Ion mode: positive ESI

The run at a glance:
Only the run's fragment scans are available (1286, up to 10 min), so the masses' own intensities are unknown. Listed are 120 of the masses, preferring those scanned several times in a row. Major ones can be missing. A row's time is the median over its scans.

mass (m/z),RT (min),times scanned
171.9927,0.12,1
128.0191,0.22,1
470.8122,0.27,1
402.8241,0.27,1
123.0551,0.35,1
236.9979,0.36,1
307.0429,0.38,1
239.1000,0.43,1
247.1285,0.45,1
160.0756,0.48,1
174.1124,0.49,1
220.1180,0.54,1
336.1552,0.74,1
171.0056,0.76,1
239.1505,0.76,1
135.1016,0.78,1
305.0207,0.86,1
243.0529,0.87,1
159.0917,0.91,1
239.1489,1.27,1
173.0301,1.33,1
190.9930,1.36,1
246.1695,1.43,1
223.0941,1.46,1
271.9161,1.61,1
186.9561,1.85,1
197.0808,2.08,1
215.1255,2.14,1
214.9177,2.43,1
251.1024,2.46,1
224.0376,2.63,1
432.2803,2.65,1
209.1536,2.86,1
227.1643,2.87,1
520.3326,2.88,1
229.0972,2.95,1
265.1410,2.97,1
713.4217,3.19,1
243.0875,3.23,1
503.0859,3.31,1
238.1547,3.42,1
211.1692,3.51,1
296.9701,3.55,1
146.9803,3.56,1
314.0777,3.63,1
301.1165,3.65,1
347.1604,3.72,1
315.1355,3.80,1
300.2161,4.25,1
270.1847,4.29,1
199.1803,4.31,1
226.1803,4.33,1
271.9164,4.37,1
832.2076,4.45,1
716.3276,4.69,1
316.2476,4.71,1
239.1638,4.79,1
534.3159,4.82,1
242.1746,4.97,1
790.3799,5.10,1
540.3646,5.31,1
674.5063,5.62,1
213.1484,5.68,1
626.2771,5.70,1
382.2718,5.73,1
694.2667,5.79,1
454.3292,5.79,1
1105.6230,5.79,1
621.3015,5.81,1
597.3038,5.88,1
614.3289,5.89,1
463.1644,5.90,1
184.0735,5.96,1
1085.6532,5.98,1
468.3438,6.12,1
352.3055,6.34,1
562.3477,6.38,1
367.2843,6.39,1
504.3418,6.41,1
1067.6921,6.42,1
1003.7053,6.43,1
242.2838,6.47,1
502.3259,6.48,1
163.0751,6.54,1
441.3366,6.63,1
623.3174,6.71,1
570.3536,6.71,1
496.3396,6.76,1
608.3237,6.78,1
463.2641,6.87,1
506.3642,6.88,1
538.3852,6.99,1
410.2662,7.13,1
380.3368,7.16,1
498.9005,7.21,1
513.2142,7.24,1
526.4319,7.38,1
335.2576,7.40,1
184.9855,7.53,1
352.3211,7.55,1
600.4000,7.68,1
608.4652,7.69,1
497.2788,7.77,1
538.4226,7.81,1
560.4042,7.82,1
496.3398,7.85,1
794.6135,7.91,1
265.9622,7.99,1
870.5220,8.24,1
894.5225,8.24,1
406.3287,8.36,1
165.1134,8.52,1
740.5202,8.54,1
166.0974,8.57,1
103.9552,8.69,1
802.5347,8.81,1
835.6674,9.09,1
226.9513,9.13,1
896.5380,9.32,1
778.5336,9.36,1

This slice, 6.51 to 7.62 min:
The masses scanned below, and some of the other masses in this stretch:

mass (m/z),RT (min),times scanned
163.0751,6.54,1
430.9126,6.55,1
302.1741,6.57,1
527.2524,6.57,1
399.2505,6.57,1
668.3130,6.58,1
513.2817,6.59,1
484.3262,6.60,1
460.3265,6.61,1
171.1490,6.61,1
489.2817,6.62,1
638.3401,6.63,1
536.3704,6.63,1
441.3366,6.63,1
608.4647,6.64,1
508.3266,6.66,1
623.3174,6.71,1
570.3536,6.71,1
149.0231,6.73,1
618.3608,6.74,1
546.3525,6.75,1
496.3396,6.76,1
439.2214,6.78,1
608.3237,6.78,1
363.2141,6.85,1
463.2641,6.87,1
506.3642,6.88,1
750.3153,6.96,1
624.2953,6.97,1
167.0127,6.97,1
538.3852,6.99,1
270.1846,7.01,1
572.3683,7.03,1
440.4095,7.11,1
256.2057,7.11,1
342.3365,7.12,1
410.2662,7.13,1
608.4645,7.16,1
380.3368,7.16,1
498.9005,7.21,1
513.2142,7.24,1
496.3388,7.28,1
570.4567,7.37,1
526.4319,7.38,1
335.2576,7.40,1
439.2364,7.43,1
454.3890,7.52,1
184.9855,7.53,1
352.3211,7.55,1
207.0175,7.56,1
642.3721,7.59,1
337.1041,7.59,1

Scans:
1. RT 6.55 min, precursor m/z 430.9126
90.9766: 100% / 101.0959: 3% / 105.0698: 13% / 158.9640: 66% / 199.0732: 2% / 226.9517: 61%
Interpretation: Likely salt cluster ion. Confidence 0.84.

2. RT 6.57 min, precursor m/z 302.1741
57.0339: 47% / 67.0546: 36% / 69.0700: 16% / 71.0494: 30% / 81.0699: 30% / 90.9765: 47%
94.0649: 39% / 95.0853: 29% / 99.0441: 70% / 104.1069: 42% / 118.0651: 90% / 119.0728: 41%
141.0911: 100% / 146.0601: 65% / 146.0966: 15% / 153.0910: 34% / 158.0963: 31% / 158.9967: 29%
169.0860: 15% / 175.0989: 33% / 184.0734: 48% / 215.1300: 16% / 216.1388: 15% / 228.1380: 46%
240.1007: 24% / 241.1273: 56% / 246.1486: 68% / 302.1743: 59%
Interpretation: Ranked ion formulas (unconfirmed): C18H24NO3+, score 0.46. Fragments with one fitting formula: 158.0963 C11H12N+, 146.0966 C10H12N+, 141.0911 C8H13O2+, 118.0651 C8H8N+, 104.1069 C5H14NO+, 99.0441 C5H7O2+, 95.0853 C7H11+, 94.0649 C6H8N+, 81.0699 C6H9+, 71.0494 C4H7O+, 69.0700 C5H9+, 67.0546 C5H7+, 57.0339 C3H5O+. Often a marker: 104.1069 (choline); isomers are possible.

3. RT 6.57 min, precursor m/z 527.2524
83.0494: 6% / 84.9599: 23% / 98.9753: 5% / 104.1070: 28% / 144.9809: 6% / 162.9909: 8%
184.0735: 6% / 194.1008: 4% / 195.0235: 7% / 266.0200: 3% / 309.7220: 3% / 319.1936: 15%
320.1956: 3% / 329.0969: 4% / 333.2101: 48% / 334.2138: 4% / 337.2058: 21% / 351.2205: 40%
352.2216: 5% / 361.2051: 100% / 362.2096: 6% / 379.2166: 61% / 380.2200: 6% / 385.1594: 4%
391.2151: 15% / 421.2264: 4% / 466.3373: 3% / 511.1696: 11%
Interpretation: Tentative composition C25H45KO7P+. Another ion of the same compound would help confirm this. Confidence 0.51.
Annotated peaks: 83.0494 C5H7O+

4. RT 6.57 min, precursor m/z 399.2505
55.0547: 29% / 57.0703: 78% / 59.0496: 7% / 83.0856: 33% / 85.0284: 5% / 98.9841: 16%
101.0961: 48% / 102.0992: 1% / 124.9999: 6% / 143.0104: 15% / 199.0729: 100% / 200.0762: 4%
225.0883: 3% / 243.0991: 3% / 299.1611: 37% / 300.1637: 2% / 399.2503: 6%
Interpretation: Likely Tri(butoxyethyl)phosphate, CCCCOCCOP(=O)(OCCOCCCC)OCCOCCCC (C18H39O7P, [M+H]+). Confidence 0.86. Likely class: Organic phosphoric acids and derivatives.
Annotated peaks: 399.2503 precursor | 299.1611 C12H28O6P+ (*OP(=O)(OCCOCCCC)OCCOCCCC) | 199.0729 C6H16O5P+ | 143.0104 C2H8O5P+ | 124.9999 C2H6O4P+ | 101.0961 C6H13O+ (*CCOCCCC) | 98.9841 H4O4P+ | 85.0284 C4H5O2+ | 83.0856 C6H11+ | 59.0496 C3H7O+ | 57.0703 C4H9+ (*CCCC) | 55.0547 C4H7+
Chance of each structure for C18H39O7P [M+H]+: 86% Tri(butoxyethyl)phosphate, CCCCOCCOP(=O)(OCCOCCCC)OCCOCCCC | 14% none of these

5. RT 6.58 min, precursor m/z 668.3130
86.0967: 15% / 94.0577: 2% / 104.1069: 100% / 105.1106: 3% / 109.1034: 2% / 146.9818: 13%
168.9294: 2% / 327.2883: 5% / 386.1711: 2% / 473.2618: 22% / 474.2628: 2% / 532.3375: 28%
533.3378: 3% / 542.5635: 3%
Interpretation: Fragments with one fitting formula: 104.1069 C5H14NO+, 86.0967 C5H12N+. Often a marker: 104.1069 (choline); isomers are possible.

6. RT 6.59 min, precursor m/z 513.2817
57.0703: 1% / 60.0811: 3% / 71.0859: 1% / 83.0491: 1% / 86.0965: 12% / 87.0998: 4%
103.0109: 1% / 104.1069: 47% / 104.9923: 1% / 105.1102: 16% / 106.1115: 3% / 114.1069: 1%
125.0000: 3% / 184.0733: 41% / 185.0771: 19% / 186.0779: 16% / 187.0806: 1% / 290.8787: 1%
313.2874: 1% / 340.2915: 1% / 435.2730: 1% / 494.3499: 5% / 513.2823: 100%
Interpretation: Fragments with one fitting formula: 104.1069 C5H14NO+, 86.0965 C5H12N+, 60.0811 C3H10N+. Often a marker: 104.1069 (choline); isomers are possible.

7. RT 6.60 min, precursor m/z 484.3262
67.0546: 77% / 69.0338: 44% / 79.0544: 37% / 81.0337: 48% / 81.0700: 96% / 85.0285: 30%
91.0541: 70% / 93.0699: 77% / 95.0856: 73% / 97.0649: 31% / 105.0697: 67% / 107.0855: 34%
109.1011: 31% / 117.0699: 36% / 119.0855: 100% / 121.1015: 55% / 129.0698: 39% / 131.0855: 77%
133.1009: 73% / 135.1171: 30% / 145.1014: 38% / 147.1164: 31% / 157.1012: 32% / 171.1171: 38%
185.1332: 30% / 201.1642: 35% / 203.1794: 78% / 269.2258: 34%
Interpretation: Tentative composition C26H46NO7+. Confidence 0.87.
Annotated peaks: 203.1794 C15H23+ | 201.1642 C15H21+ | 185.1332 C14H17+ | 171.1171 C13H15+ | 157.1012 C12H13+ | 147.1164 C11H15+ | 145.1014 C11H13+ | 135.1171 C10H15+ | 133.1009 C10H13+ | 131.0855 C10H11+ | 129.0698 C10H9+ | 121.1015 C9H13+ | 119.0855 C9H11+ | 117.0699 C9H9+ | 109.1011 C8H13+ | 107.0855 C8H11+ | 105.0697 C8H9+ | 97.0649 C6H9O+ | 95.0856 C7H11+ | 93.0699 C7H9+ | 91.0541 C7H7+ | 85.0285 C4H5O2+ | 81.0700 C6H9+ | 81.0337 C5H5O+ | 79.0544 C6H7+ | 69.0338 C4H5O+ | 67.0546 C5H7+

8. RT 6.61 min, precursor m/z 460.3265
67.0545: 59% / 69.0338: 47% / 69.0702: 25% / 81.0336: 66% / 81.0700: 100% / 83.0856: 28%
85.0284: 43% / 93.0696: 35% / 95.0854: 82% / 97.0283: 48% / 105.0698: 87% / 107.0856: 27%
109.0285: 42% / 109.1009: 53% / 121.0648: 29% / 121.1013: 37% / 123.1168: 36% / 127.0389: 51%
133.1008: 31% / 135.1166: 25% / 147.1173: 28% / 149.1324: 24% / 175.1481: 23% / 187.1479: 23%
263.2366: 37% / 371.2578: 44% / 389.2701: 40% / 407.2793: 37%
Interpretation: Tentatively the lipid FA 18:2 ester of glucose (C24H42O7, [M+NH4]+). Confidence 0.51.
Annotated peaks: 407.2793 C24H39O5+ (loss of 2 H2O + NH3) | 389.2701 C24H37O4+ | 371.2578 C24H35O3+ | 263.2366 C18H31O+ | 187.1479 C14H19+ | 175.1481 C13H19+ | 149.1324 C11H17+ | 147.1173 C11H15+ | 135.1166 C10H15+ | 133.1008 C10H13+ | 127.0389 C6H7O3+ | 123.1168 C9H15+ | 121.1013 C9H13+ | 121.0648 C8H9O+ | 109.1009 C8H13+ | 109.0285 C6H5O2+ | 107.0856 C8H11+ | 105.0698 C8H9+ | 97.0283 C5H5O2+ | 95.0854 C7H11+ | 93.0696 C7H9+ | 85.0284 C4H5O2+ | 83.0856 C6H11+ | 81.0700 C6H9+ | 81.0336 C5H5O+ | 69.0702 C5H9+ | 69.0338 C4H5O+ | 67.0545 C5H7+

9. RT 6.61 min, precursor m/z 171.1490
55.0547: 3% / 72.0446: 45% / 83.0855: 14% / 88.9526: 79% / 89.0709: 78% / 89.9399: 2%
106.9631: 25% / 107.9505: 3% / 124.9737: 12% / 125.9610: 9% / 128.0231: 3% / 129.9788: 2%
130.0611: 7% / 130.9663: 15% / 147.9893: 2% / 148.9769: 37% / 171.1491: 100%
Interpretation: C9H19N2O+; most likely C9H18N2O as [M+H]+. No structure assigned.

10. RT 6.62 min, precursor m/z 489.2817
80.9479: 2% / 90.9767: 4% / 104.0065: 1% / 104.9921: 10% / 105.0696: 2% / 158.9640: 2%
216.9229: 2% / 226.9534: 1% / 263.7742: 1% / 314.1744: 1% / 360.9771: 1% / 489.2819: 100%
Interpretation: Ion formula C26H42NaO7+; adduct and structure open. Another ion of the same compound would help confirm this.

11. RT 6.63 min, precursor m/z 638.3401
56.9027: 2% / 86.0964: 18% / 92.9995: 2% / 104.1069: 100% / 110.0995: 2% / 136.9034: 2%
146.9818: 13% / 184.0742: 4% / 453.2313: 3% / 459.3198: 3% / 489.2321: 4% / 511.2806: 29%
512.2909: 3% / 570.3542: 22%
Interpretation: Fragments with one fitting formula: 104.1069 C5H14NO+, 86.0964 C5H12N+. Often a marker: 104.1069 (choline); isomers are possible.

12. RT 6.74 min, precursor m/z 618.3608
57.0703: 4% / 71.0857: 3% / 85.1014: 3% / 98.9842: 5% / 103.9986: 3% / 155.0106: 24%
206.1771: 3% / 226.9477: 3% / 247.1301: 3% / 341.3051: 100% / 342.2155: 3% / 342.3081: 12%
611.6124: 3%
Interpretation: Likely the lipid LPI 18:0 (C27H53O12P, [M+NH4]+). Confidence 0.78.
Annotated peaks: 341.3051 C21H41O3+ | 155.0106 C3H8O5P+ | 98.9842 H4O4P+ | 57.0703 C4H9+

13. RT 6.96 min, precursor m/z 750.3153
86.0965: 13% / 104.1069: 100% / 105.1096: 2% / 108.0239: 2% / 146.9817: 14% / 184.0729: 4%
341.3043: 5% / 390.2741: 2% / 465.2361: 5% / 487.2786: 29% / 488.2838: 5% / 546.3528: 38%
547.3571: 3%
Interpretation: Fragments with one fitting formula: 104.1069 C5H14NO+, 86.0965 C5H12N+. Often a marker: 104.1069 (choline); isomers are possible.

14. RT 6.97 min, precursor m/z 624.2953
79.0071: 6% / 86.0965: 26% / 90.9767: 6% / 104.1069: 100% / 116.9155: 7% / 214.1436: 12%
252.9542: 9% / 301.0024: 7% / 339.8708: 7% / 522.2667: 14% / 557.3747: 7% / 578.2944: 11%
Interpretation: Fragments with one fitting formula: 104.1069 C5H14NO+, 86.0965 C5H12N+. Often a marker: 104.1069 (choline), 86.0965 (leucine or isoleucine immonium); isomers are possible.

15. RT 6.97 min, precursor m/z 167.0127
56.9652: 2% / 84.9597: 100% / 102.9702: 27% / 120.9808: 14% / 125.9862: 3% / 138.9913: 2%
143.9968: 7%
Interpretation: Likely inorganic or metal-containing ion. Confidence 0.80.

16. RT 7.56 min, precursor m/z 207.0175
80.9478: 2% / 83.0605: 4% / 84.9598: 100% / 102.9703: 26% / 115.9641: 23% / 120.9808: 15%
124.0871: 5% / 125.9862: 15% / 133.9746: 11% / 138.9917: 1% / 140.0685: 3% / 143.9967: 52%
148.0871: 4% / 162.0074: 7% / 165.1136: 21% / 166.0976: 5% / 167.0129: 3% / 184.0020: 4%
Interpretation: Likely inorganic or metal-containing ion. Confidence 0.80.

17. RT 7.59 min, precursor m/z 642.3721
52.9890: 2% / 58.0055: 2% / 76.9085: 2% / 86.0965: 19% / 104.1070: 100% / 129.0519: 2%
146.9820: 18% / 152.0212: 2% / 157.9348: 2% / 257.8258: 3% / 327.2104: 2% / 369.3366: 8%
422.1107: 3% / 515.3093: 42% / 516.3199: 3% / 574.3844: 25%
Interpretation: Fragments with one fitting formula: 104.1070 C5H14NO+, 86.0965 C5H12N+. Often a marker: 104.1070 (choline), 86.0965 (leucine or isoleucine immonium); isomers are possible.

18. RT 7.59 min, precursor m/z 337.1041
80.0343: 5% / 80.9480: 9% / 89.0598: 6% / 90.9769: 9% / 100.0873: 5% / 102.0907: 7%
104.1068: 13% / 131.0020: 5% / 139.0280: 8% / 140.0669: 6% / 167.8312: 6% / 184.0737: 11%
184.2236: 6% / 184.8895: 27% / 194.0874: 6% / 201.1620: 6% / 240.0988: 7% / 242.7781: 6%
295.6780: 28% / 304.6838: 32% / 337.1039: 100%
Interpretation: Fragments with one fitting formula: 104.1068 C5H14NO+, 89.0598 C4H9O2+. Often a marker: 104.1068 (choline), 89.0598 (polyethylene glycol unit); isomers are possible.

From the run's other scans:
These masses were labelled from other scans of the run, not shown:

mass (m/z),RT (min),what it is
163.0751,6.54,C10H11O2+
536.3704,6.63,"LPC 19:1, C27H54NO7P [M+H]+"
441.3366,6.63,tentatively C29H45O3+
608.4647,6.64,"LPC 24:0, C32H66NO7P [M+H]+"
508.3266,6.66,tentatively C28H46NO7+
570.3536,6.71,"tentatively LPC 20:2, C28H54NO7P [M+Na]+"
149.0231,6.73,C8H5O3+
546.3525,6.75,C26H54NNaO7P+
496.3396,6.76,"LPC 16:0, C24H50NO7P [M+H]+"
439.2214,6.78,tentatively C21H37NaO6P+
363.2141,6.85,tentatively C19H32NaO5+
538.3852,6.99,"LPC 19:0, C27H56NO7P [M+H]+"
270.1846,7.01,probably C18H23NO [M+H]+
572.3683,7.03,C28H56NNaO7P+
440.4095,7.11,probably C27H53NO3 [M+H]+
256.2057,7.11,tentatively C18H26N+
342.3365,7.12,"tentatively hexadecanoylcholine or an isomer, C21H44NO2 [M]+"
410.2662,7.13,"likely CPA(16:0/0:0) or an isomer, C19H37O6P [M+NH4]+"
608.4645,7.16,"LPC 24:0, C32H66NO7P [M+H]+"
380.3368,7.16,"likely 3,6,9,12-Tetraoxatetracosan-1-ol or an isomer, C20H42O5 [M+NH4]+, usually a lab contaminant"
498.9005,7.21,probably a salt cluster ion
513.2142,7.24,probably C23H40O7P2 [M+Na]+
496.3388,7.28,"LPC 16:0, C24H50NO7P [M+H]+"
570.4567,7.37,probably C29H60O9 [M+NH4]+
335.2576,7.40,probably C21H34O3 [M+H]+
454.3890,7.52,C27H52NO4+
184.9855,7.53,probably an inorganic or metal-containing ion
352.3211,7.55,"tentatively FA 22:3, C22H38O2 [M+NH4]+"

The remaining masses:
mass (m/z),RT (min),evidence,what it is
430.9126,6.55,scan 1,probably a salt cluster ion
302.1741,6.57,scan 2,unlabelled
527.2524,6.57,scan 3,tentatively C25H45KO7P+
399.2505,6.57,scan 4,"likely Tri(butoxyethyl)phosphate, C18H39O7P [M+H]+, usually a lab contaminant"
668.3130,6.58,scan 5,unlabelled
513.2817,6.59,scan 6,unlabelled
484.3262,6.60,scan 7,tentatively C26H46NO7+
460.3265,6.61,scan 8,"tentatively FA 18:2 ester of glucose, C24H42O7 [M+NH4]+"
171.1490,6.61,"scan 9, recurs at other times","probably C9H18N2O [M+H]+ (perhaps background, or a peak's tail)"
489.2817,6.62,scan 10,probably C26H42NaO7+
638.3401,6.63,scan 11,unlabelled
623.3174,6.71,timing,probably [M+Na]+ of the molecule that gives 618.3608 (likely LPI 18:0)
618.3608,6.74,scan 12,"likely LPI 18:0, C27H53O12P [M+NH4]+"
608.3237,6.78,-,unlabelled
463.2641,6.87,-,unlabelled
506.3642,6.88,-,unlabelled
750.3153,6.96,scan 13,unlabelled
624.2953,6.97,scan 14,unlabelled
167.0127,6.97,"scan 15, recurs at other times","probably an inorganic or metal-containing ion (perhaps background, or a peak's tail)"
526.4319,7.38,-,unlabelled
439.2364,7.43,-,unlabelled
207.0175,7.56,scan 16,probably an inorganic or metal-containing ion
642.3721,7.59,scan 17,unlabelled
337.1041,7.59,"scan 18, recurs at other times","unlabelled (perhaps background, or a peak's tail)"

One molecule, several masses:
- At 6.74 min, 2 masses probably come from one molecule, likely LPI 18:0 (C27H53O12P): 618.3608 [M+NH4]+ and 623.3174 [M+Na]+.